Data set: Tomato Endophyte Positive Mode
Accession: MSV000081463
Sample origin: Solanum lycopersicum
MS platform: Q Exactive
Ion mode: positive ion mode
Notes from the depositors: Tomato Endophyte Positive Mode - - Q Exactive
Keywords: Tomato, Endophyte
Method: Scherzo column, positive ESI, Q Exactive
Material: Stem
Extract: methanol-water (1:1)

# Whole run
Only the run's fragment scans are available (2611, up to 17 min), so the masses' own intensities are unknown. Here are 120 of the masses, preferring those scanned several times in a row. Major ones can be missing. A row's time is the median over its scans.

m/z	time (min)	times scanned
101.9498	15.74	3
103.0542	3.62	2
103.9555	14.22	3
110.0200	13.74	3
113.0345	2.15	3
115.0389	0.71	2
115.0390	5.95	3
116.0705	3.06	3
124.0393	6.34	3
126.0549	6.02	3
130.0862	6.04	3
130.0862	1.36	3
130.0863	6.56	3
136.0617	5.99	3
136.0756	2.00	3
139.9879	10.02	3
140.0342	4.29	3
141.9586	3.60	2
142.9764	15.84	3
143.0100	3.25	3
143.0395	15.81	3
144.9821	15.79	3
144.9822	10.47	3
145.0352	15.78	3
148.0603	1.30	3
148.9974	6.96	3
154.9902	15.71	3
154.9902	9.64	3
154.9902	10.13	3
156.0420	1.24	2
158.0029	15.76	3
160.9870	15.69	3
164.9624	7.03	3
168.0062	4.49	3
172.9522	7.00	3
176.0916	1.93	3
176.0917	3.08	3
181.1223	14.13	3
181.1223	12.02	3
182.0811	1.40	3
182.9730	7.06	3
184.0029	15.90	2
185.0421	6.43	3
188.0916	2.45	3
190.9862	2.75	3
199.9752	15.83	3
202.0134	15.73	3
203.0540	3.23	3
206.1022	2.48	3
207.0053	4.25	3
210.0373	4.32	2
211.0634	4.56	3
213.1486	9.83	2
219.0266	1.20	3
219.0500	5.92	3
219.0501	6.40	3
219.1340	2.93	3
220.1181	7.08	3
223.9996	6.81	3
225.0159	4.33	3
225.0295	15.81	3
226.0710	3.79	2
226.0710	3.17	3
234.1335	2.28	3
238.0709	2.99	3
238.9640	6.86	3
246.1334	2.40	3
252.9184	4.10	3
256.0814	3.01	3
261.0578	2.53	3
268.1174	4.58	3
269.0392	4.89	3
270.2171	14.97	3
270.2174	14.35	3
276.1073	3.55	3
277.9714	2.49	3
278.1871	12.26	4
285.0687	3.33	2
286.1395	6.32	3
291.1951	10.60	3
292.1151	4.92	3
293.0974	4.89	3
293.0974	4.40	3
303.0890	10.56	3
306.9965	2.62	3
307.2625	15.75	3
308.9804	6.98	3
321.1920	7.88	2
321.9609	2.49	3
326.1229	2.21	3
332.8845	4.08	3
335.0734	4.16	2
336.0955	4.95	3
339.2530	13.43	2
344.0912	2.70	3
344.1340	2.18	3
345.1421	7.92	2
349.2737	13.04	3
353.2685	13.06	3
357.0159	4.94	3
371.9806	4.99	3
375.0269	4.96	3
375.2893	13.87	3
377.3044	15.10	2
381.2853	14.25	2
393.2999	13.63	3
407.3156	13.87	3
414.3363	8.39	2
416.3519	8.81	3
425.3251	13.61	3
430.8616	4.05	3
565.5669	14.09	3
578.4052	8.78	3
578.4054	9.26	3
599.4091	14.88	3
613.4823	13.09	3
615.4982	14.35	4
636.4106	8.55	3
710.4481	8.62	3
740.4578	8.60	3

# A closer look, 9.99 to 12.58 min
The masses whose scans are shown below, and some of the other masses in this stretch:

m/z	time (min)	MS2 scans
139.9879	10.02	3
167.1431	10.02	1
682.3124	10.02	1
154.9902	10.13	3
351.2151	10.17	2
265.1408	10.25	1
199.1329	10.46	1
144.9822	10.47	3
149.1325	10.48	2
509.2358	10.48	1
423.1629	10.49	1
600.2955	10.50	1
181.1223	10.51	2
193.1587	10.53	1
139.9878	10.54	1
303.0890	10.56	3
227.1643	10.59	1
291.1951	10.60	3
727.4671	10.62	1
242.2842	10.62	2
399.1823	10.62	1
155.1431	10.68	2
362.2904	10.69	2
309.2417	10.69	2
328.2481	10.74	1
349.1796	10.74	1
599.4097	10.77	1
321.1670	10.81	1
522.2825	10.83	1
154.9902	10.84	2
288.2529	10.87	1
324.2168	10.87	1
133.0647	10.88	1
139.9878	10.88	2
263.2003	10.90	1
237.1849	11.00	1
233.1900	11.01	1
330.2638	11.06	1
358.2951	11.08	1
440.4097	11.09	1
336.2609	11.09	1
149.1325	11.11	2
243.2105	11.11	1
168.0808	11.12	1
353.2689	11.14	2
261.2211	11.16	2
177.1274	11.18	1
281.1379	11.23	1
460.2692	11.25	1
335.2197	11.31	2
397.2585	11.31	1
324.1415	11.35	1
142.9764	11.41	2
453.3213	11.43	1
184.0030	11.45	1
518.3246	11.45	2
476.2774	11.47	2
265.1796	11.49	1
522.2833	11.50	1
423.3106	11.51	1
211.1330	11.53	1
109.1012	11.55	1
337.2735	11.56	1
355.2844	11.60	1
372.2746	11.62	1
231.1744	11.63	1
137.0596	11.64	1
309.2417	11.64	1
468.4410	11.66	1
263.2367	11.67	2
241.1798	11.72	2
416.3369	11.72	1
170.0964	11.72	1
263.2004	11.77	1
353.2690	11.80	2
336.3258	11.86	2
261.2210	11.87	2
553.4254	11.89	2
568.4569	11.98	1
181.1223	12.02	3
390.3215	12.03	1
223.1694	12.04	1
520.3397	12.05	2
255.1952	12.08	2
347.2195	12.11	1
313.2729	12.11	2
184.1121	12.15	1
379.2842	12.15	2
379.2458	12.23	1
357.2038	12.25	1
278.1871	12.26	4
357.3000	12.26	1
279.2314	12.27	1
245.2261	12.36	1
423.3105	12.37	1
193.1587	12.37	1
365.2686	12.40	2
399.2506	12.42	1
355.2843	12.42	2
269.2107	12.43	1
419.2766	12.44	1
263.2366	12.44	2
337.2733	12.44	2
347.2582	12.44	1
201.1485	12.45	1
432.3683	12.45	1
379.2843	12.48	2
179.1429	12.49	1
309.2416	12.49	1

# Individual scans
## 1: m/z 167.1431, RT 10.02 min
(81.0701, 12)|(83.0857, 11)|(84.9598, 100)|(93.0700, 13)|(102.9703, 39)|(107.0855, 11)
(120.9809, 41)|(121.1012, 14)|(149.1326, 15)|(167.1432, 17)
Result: Composition C11H19O+; not identified further. Some main peaks are unassigned, so the spectrum may be mixed.

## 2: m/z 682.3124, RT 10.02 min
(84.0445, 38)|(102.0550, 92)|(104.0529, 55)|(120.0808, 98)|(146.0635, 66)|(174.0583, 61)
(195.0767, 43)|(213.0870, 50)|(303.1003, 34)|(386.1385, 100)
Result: C31H48N5O10S+; most likely C31H47N5O10S as [M+H]+. No structure assigned.
Peaks:
84.0445: C4H6NO+
102.0550: C4H8NO2+
104.0529: C4H10NS+
120.0808: C8H10N+
146.0635: C6H12NOS+
174.0583: C7H12NO2S+
195.0767: C9H11N2O3+
213.0870: C9H13N2O4+
386.1385: C16H24N3O6S+

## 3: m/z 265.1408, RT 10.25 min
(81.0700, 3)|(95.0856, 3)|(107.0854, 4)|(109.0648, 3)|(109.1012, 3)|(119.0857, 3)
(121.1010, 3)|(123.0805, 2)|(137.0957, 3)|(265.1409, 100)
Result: Composition C13H22NaO4+; not identified further. Another ion of the same compound would help confirm this.
Peaks:
81.0700: C6H9+
95.0856: C7H11+
107.0854: C8H11+
109.0648: C7H9O+
109.1012: C8H13+
119.0857: C9H11+
121.1010: C9H13+
123.0805: C8H11O+
137.0957: C9H13O+
265.1409: C13H22NaO4+ precursor

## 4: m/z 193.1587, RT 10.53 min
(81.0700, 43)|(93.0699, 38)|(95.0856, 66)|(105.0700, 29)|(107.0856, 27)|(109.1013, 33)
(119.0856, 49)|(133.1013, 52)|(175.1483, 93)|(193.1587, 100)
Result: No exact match. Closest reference: 12-Hydroxy lauric acid, O=C(O)CCCCCCCCCCCO ([M+H-2H2O]+ 181.1587), shifted by +12.0000 (+C). That gives C13H21O+. The link is tentative.
Peaks:
81.0700: C6H9+
93.0699: C7H9+
95.0856: C7H11+
105.0700: C8H9+
107.0856: C8H11+
109.1013: C8H13+
119.0856: C9H11+
133.1013: C10H13+
175.1483: C13H19+
193.1587: C13H21O+ precursor

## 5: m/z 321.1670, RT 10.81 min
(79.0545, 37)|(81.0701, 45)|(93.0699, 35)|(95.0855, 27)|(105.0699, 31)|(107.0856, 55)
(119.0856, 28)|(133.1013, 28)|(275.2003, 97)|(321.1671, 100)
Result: C16H26NaO5+; most likely C16H26O5 as [M+Na]+. No structure assigned.
Peaks:
79.0545: C6H7+
81.0701: C6H9+
93.0699: C7H9+
95.0855: C7H11+
105.0699: C8H9+
107.0856: C8H11+
119.0856: C9H11+
133.1013: C10H13+
321.1671: C16H26NaO5+ precursor
Candidates for C16H26O5 [M+Na]+, with the chance of each:
CC1CCC2C(C)C(O)OC3OC4(C)CCC1C32COO4 (5%)
Artemether, COC1OC2OC3(C)CCC4C(C)CCC(C1C)C24OO3 (5%)
other (90%)

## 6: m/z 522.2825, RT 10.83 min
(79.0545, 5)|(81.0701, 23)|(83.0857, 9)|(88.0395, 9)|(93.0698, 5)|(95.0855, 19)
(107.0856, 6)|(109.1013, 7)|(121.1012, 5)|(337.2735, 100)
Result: Composition C24H45NO9P+; not identified further.
Peaks:
79.0545: C6H7+
81.0701: C6H9+
83.0857: C6H11+
88.0395: C3H6NO2+
93.0698: C7H9+
95.0855: C7H11+
107.0856: C8H11+
109.1013: C8H13+
121.1012: C9H13+
337.2735: C21H37O3+

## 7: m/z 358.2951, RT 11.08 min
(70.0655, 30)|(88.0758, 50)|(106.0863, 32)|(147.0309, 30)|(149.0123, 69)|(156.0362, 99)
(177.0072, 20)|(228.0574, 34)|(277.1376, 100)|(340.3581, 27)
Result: Tentative composition C20H40NO4+. Another ion of the same compound would help confirm this.

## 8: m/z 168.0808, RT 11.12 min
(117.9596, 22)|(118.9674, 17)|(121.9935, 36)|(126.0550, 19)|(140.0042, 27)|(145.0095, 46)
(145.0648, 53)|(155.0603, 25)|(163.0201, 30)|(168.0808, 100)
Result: Unassigned.

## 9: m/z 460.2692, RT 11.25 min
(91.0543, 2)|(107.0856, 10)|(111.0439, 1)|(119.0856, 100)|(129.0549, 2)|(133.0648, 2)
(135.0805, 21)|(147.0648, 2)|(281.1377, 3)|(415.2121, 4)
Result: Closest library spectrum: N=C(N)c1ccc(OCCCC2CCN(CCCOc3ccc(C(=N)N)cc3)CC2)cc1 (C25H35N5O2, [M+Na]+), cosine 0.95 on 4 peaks; too weak to name it. Ranked ion formulas (unconfirmed): C26H38NO6+ 0.86. If C26H38NO6+: assigned product ions: 415.2121 C24H31O6+, 135.0805 C9H11O+, 119.0856 C9H11+, 107.0856 C8H11+.

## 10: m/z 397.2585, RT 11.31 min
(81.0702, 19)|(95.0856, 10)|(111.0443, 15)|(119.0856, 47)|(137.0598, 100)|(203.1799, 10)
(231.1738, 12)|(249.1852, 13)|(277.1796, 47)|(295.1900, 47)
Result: C22H37O6+; most likely C22H36O6 as [M+H]+. No structure assigned.
Peaks:
81.0702: C6H9+
95.0856: C7H11+
111.0443: C6H7O2+
119.0856: C9H11+
137.0598: C8H9O2+
203.1799: C15H23+
231.1738: C16H23O+
249.1852: C16H25O2+
277.1796: C17H25O3+
295.1900: C17H27O4+

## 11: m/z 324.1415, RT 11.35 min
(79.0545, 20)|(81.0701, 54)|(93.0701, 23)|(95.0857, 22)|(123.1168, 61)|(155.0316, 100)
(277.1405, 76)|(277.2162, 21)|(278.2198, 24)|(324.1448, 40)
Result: C14H23NNaO6+; most likely C14H23NO6 as [M+Na]+. No structure assigned.
Peaks:
79.0545: C6H7+
81.0701: C6H9+
93.0701: C7H9+
95.0857: C7H11+
123.1168: C9H15+
155.0316: C5H8NaO4+
324.1448: C14H23NNaO6+ precursor

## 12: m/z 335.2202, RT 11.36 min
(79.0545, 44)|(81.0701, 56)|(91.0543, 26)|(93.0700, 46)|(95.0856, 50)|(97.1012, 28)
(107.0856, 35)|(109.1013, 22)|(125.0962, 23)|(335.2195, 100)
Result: C18H32NaO4+; most likely C18H32O4 as [M+Na]+. No structure assigned.
Peaks:
79.0545: C6H7+
81.0701: C6H9+
91.0543: C7H7+
93.0700: C7H9+
95.0856: C7H11+
97.1012: C7H13+
107.0856: C8H11+
109.1013: C8H13+
125.0962: C8H13O+
335.2195: C18H32NaO4+ precursor

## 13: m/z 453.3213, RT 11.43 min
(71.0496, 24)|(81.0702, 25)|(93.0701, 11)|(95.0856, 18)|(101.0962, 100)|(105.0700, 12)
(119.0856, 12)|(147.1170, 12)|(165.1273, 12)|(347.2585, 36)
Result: Tentative composition C26H45O6+.
Peaks:
71.0496: C4H7O+
81.0702: C6H9+
93.0701: C7H9+
95.0856: C7H11+
101.0962: C6H13O+
105.0700: C8H9+
119.0856: C9H11+
147.1170: C11H15+
165.1273: C11H17O+
347.2585: C22H35O3+

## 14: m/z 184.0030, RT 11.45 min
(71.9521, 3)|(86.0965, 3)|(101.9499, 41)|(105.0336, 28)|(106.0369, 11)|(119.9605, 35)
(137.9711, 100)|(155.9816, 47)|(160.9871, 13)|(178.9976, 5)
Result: Reads as inorganic or metal-containing ion.

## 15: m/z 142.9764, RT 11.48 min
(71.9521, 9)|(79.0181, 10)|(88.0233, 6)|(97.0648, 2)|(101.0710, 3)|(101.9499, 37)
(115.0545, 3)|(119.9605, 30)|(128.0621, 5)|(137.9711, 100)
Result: Reads as inorganic or metal-containing ion.

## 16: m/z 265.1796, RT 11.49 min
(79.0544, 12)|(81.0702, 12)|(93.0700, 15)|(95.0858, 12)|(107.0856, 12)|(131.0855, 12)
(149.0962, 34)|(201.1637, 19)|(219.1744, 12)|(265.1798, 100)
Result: Tentatively the lipid FA 16:4;O (C16H24O3, [M+H]+).
Peaks:
79.0544: C6H7+
81.0702: C6H9+
93.0700: C7H9+
95.0858: C7H11+
107.0856: C8H11+
131.0855: C10H11+
149.0962: C10H13O+
201.1637: C15H21+
219.1744: C15H23O+
265.1798: C16H25O3+ precursor

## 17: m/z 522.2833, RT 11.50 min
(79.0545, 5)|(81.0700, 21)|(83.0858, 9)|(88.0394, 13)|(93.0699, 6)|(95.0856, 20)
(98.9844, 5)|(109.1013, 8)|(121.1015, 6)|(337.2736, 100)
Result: Probably LPS 18:2, C24H44NO9P, as [M+H]+.
Peaks:
79.0545: C6H7+
81.0700: C6H9+
83.0858: C6H11+
88.0394: C3H6NO2+
93.0699: C7H9+
95.0856: C7H11+
98.9844: H4O4P+
109.1013: C8H13+
121.1015: C9H13+
337.2736: C21H37O3+

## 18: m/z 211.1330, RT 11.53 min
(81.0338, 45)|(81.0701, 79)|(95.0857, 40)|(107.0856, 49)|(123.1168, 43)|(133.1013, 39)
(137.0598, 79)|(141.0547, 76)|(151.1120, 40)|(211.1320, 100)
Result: Composition C12H19O3+; not identified further. A better scan would help confirm this.
Peaks:
81.0338: C5H5O+
81.0701: C6H9+
95.0857: C7H11+
107.0856: C8H11+
123.1168: C9H15+
133.1013: C10H13+
137.0598: C8H9O2+
141.0547: C7H9O3+
151.1120: C10H15O+
211.1320: C12H19O3+ precursor

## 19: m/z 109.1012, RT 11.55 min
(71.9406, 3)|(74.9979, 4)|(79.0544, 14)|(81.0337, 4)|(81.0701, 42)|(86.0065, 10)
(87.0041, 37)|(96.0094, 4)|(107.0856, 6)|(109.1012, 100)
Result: Composition C8H13+; not identified further. May be an in-source fragment.

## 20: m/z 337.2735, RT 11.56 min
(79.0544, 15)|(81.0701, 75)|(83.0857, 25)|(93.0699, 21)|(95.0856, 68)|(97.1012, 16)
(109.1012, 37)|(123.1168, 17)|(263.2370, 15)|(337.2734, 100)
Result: Tentatively the lipid MG 18:2 (C21H38O4, [M+H-H2O]+).
Peaks:
79.0544: C6H7+
81.0701: C6H9+
83.0857: C6H11+
93.0699: C7H9+
95.0856: C7H11+
97.1012: C7H13+
109.1012: C8H13+
123.1168: C9H15+
263.2370: C18H31O+
337.2734: C21H37O3+ precursor

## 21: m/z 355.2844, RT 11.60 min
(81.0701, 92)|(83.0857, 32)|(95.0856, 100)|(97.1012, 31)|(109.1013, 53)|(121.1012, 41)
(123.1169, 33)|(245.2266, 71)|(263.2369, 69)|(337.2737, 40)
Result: C21H39O4+; most likely C21H38O4 as [M+H]+. No structure assigned.
Peaks:
81.0701: C6H9+
83.0857: C6H11+
95.0856: C7H11+
97.1012: C7H13+
109.1013: C8H13+
121.1012: C9H13+
123.1169: C9H15+
245.2266: C18H29+
263.2369: C18H31O+
337.2737: C21H37O3+

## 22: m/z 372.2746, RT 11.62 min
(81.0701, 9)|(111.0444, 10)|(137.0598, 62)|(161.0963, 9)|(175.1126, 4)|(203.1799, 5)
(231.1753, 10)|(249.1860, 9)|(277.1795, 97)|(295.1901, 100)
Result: Tentative composition C20H38NO5+.
Peaks:
81.0701: C6H9+
111.0444: C6H7O2+
137.0598: C8H9O2+
161.0963: C11H13O+
175.1126: C12H15O+
203.1799: C15H23+
277.1795: C17H25O3+
295.1901: C17H27O4+

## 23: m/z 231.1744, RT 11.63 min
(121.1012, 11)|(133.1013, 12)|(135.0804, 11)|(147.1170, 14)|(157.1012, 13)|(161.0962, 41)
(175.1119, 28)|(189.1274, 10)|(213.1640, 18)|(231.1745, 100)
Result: Composition C16H23O+; not identified further.
Peaks:
121.1012: C9H13+
133.1013: C10H13+
135.0804: C9H11O+
147.1170: C11H15+
157.1012: C12H13+
161.0962: C11H13O+
175.1119: C12H15O+
189.1274: C13H17O+
213.1640: C16H21+
231.1745: C16H23O+ precursor

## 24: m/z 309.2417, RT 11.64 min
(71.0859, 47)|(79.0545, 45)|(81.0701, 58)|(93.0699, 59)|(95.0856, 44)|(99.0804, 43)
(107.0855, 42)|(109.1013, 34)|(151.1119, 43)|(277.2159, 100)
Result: Probably FA 18:3;O methyl ester, C19H32O3, as [M+H]+.
Peaks:
71.0859: C5H11+
79.0545: C6H7+
81.0701: C6H9+
93.0699: C7H9+
95.0856: C7H11+
99.0804: C6H11O+
107.0855: C8H11+
109.1013: C8H13+
151.1119: C10H15O+
277.2159: C18H29O2+

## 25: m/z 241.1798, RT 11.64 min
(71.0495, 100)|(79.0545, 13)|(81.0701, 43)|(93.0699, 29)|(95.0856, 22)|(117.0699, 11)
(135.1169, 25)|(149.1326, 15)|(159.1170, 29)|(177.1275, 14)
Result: C14H25O3+; most likely C14H24O3 as [M+H]+. No structure assigned.
Peaks:
71.0495: C4H7O+
79.0545: C6H7+
81.0701: C6H9+
93.0699: C7H9+
95.0856: C7H11+
117.0699: C9H9+
135.1169: C10H15+
149.1326: C11H17+
159.1170: C12H15+
177.1275: C12H17O+
Candidates for C14H24O3 [M+H]+, with the chance of each:
methyl 12-methoxydodeca-9,11-dienoate, COC=CC=CCCCCCCCC(=O)OC (21%)
other (79%)

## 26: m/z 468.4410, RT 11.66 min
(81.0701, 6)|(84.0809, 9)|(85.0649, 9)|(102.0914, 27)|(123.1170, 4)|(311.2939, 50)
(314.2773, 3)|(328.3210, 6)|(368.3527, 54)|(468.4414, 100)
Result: [M+H]+ of C29H57NO3; probably CCCCCCCCCCCCCCCCCC(=O)OCCN1C(C)(C)CC(O)CC1(C)C or a near isomer. Likely class: Fatty Acyls.
Peaks:
81.0701: C6H9+
84.0809: C5H10N+
85.0649: C5H9O+
102.0914: C5H12NO+
123.1170: C9H15+
311.2939: C20H39O2+
328.3210: C20H42NO2+
368.3527: C23H46NO2+
468.4414: C29H58NO3+ precursor

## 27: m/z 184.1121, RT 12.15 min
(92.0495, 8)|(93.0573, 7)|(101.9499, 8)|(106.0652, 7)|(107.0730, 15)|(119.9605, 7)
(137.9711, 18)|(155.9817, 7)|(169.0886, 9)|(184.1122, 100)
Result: C13H14N+; most likely C13H13N as [M+H]+. No structure assigned.
Peaks:
92.0495: C6H6N+
93.0573: C6H7N+•
106.0652: C7H8N+
107.0730: C7H9N+•
169.0886: C12H11N+•
184.1122: C13H14N+ precursor
Candidates for C13H13N [M+H]+, with the chance of each:
3-Methyl-N-phenylaniline, Cc1cccc(Nc2ccccc2)c1 (34%)
4-methyl-N-phenylaniline, Cc1ccc(Nc2ccccc2)cc1 (18%)
other (48%)

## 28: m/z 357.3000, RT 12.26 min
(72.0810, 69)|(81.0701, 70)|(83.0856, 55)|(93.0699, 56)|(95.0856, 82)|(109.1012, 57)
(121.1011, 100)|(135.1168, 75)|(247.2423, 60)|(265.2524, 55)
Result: C21H41O4+; most likely C21H40O4 as [M+H]+. No structure assigned.
Peaks:
81.0701: C6H9+
83.0856: C6H11+
93.0699: C7H9+
95.0856: C7H11+
109.1012: C8H13+
121.1011: C9H13+
135.1168: C10H15+
247.2423: C18H31+
265.2524: C18H33O+

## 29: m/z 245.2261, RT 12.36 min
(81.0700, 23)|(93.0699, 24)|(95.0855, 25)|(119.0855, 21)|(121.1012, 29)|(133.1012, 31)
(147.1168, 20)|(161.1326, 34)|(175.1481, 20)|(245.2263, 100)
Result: Composition C18H29+; not identified further.
Peaks:
81.0700: C6H9+
93.0699: C7H9+
95.0855: C7H11+
119.0855: C9H11+
121.1012: C9H13+
133.1012: C10H13+
147.1168: C11H15+
161.1326: C12H17+
175.1481: C13H19+
245.2263: C18H29+ precursor

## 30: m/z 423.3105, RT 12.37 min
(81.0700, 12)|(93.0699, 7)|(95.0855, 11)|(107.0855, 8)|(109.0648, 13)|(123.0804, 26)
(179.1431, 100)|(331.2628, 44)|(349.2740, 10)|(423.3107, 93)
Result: Composition C25H43O5+; not identified further.
Peaks:
81.0700: C6H9+
93.0699: C7H9+
95.0855: C7H11+
107.0855: C8H11+
109.0648: C7H9O+
123.0804: C8H11O+
179.1431: C12H19O+
331.2628: C22H35O2+
349.2740: C22H37O3+
423.3107: C25H43O5+ precursor

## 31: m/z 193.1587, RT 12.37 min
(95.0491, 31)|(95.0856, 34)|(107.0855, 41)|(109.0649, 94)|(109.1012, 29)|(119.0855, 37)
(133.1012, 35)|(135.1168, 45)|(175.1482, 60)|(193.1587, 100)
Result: Composition C13H21O+; not identified further.
Peaks:
95.0491: C6H7O+
95.0856: C7H11+
107.0855: C8H11+
109.0649: C7H9O+
109.1012: C8H13+
119.0855: C9H11+
133.1012: C10H13+
135.1168: C10H15+
175.1482: C13H19+
193.1587: C13H21O+ precursor
Candidates for C13H20O [M+H]+, with the chance of each:
Ionone, CC(=O)C=CC1C(C)=CCCC1(C)C (39%)
pseudoionone, CC(=O)C=CC=C(C)CCC=C(C)C (10%)
7-methyl-4-propan-2-yl-1,3,3a,4,5,7a-hexahydroinden-2-one, CC1=CCC(C(C)C)C2CC(=O)CC12 (4%)
other (47%)

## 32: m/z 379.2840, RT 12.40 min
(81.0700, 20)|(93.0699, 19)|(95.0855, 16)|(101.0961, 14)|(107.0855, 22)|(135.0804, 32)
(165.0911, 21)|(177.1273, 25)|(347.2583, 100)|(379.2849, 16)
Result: Composition C23H39O4+; not identified further.
Peaks:
81.0700: C6H9+
93.0699: C7H9+
95.0855: C7H11+
101.0961: C6H13O+
107.0855: C8H11+
135.0804: C9H11O+
165.0911: C10H13O2+
177.1273: C12H17O+
347.2583: C22H35O3+
379.2849: C23H39O4+ precursor

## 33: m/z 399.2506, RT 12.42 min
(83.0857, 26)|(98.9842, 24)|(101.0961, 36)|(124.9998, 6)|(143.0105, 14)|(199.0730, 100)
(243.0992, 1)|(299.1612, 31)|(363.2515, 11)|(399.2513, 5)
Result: Putatively Tri(butoxyethyl)phosphate (C18H39O7P, [M+H]+): CCCCOCCOP(=O)(OCCOCCCC)OCCOCCCC.
Peaks:
83.0857: C6H11+
98.9842: H4O4P+
101.0961: C6H13O+
124.9998: C2H6O4P+
143.0105: C2H8O5P+
199.0730: C6H16O5P+
243.0992: C8H20O6P+
299.1612: C12H28O6P+
399.2513: C18H40O7P+ precursor

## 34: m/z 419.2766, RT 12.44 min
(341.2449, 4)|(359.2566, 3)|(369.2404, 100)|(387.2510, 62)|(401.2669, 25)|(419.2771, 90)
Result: C23H40NaO5+; most likely C23H40O5 as [M+Na]+. No structure assigned.
Peaks:
341.2449: C21H34NaO2+
387.2510: C22H36NaO4+
401.2669: C23H38NaO4+
419.2771: C23H40NaO5+ precursor
Candidates for C23H40O5 [M+Na]+, with the chance of each:
CCCCCCCCC(C)C(O)=CC(C)CCC=C(C(=O)OC)C(O)C(C)=O (25%)
CCCCC(C)CC(O)C=CC1C(O)CC(=O)C1CCCCCCC(=O)OC (5%)
CCCCC(C)(O)CC=CC1CCC(=O)C1CCCCCCC(=O)C(O)OC (4%)
other (66%)

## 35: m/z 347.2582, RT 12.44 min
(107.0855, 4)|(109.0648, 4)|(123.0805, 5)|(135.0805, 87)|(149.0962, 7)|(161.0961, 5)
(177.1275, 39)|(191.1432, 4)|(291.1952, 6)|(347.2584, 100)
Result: Composition C22H35O3+; not identified further.
Peaks:
107.0855: C8H11+
109.0648: C7H9O+
123.0805: C8H11O+
135.0805: C9H11O+
149.0962: C10H13O+
161.0961: C11H13O+
177.1275: C12H17O+
191.1432: C13H19O+
291.1952: C18H27O3+
347.2584: C22H35O3+ precursor

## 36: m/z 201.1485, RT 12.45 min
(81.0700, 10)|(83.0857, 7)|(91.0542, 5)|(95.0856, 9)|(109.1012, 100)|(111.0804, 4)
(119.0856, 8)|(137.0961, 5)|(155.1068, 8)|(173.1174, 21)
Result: C11H21O3+; most likely C11H20O3 as [M+H]+. No structure assigned. Likely class: Fatty Acyls.
Peaks:
81.0700: C6H9+
83.0857: C6H11+
91.0542: C7H7+
95.0856: C7H11+
109.1012: C8H13+
119.0856: C9H11+
137.0961: C9H13O+
155.1068: C9H15O2+
173.1174: C9H17O3+
Candidates for C11H20O3 [M+H]+, with the chance of each:
Ethyl 9-oxononanoate, CCOC(=O)CCCCCCCC=O (25%)
other (75%)

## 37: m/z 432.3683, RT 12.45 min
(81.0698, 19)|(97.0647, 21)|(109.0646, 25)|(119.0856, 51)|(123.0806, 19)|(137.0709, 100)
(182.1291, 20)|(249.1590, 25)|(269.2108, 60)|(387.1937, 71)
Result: Low-mass fragments fit 137.0709 C7H9N2O+, 123.0806 C8H11O+, 119.0856 C9H11+, 97.0647 C6H9O+, 81.0698 C6H9+.

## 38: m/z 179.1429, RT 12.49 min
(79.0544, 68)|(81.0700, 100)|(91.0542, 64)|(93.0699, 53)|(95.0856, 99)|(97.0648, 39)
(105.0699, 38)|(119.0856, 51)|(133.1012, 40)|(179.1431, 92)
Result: Composition C12H19O+; not identified further.
Peaks:
79.0544: C6H7+
81.0700: C6H9+
91.0542: C7H7+
93.0699: C7H9+
95.0856: C7H11+
97.0648: C6H9O+
105.0699: C8H9+
119.0856: C9H11+
133.1012: C10H13+
179.1431: C12H19O+ precursor

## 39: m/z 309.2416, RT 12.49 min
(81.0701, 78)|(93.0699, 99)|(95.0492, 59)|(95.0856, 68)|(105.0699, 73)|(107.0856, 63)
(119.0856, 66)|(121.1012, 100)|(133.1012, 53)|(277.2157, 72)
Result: Composition C19H33O3+; not identified further.
Peaks:
81.0701: C6H9+
93.0699: C7H9+
95.0492: C6H7O+
95.0856: C7H11+
105.0699: C8H9+
107.0856: C8H11+
119.0856: C9H11+
121.1012: C9H13+
133.1012: C10H13+
277.2157: C18H29O2+

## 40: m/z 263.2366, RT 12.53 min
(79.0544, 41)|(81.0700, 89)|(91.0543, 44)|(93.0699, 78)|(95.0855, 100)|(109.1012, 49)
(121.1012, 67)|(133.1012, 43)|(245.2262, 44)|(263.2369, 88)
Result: Composition C18H31O+; not identified further.
Peaks:
79.0544: C6H7+
81.0700: C6H9+
91.0543: C7H7+
93.0699: C7H9+
95.0855: C7H11+
109.1012: C8H13+
121.1012: C9H13+
133.1012: C10H13+
245.2262: C18H29+
263.2369: C18H31O+ precursor

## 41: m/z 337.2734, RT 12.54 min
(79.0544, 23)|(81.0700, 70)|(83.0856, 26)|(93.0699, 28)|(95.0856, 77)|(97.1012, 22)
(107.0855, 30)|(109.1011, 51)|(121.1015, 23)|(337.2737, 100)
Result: Composition C21H37O3+; not identified further.
Peaks:
79.0544: C6H7+
81.0700: C6H9+
83.0856: C6H11+
93.0699: C7H9+
95.0856: C7H11+
97.1012: C7H13+
107.0855: C8H11+
109.1011: C8H13+
121.1015: C9H13+
337.2737: C21H37O3+ precursor

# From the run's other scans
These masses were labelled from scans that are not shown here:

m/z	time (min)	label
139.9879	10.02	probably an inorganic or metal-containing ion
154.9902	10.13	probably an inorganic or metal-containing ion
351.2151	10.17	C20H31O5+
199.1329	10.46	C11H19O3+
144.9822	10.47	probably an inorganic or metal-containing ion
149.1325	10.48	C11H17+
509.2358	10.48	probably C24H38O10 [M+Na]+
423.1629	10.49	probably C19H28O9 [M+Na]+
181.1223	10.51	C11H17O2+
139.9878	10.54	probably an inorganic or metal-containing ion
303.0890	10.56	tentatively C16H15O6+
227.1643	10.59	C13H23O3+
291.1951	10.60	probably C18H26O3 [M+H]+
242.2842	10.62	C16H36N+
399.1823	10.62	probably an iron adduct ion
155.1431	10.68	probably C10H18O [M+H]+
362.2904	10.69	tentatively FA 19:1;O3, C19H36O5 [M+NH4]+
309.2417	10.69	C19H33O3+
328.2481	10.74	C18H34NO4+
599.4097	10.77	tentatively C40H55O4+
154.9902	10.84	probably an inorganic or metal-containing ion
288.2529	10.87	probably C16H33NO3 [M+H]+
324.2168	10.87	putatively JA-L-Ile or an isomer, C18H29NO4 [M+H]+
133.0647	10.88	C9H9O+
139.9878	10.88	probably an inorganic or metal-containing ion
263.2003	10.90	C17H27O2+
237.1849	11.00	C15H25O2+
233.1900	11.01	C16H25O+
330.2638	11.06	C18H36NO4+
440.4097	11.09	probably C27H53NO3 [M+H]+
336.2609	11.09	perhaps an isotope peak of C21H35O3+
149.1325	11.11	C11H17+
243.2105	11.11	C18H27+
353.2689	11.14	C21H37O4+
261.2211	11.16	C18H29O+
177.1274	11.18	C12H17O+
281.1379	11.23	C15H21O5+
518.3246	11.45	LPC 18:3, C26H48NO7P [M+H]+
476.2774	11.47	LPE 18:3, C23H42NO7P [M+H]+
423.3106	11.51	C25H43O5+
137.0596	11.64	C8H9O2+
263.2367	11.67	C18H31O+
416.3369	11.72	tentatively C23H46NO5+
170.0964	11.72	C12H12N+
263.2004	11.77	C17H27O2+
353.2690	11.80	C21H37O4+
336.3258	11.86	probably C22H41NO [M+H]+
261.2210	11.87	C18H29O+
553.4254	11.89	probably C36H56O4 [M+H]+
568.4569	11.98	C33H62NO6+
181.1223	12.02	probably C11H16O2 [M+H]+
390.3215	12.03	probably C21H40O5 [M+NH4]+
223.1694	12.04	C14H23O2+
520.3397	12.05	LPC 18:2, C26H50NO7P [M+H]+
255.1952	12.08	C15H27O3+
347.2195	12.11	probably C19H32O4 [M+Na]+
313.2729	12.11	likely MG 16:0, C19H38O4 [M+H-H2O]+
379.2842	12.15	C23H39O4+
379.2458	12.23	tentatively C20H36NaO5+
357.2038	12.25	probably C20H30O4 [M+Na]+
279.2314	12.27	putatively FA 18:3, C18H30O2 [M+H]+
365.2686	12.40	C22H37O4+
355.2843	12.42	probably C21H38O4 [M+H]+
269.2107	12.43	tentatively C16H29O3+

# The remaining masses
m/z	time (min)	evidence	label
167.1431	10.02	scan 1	probably C11H19O+ (the spectrum may be mixed)
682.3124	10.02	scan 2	probably C31H47N5O10S [M+H]+
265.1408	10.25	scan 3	probably C13H22NaO4+
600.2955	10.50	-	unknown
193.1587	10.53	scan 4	C13H21O+
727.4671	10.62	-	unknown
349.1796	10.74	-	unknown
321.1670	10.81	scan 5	probably C16H26O5 [M+Na]+
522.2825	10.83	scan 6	C24H45NO9P+
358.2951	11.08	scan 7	tentatively C20H40NO4+
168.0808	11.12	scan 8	unknown
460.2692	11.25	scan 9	unknown
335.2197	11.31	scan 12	probably C18H32O4 [M+Na]+
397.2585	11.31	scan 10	probably C22H36O6 [M+H]+
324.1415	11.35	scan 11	probably C14H23NO6 [M+Na]+
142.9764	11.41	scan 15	probably an inorganic or metal-containing ion
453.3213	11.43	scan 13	tentatively C26H45O6+
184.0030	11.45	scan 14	probably an inorganic or metal-containing ion
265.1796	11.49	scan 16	tentatively FA 16:4;O, C16H24O3 [M+H]+
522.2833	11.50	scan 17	likely LPS 18:2, C24H44NO9P [M+H]+
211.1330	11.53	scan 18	probably C12H19O3+
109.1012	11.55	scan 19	probably C8H13+
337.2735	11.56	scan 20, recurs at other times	tentatively MG 18:2, C21H38O4 [M+H-H2O]+ (perhaps background, or a peak's tail)
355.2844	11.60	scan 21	probably C21H38O4 [M+H]+
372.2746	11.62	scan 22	tentatively C20H38NO5+
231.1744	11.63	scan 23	C16H23O+
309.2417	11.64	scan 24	likely FA 18:3;O methyl ester, C19H32O3 [M+H]+
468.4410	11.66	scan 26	likely CCCCCCCCCCCCCCCCCC(=O)OCCN1C(C)(C)CC(O)CC1(C)C or an isomer, C29H57NO3 [M+H]+, usually a lab contaminant
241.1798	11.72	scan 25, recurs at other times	probably C14H24O3 [M+H]+ (perhaps background, or a peak's tail)
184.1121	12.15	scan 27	probably C13H13N [M+H]+
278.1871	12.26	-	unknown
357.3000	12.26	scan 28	probably C21H40O4 [M+H]+
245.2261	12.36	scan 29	C18H29+
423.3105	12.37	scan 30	C25H43O5+
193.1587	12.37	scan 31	C13H21O+
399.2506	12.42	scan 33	putatively Tri(butoxyethyl)phosphate, C18H39O7P [M+H]+, usually a lab contaminant
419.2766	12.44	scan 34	probably C23H40O5 [M+Na]+
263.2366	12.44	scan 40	C18H31O+
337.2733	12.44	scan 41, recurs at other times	C21H37O3+ (perhaps background, or a peak's tail)
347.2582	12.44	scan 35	C22H35O3+
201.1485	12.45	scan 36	probably C11H20O3 [M+H]+
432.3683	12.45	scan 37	unknown
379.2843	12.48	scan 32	C23H39O4+
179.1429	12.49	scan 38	C12H19O+
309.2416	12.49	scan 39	C19H33O3+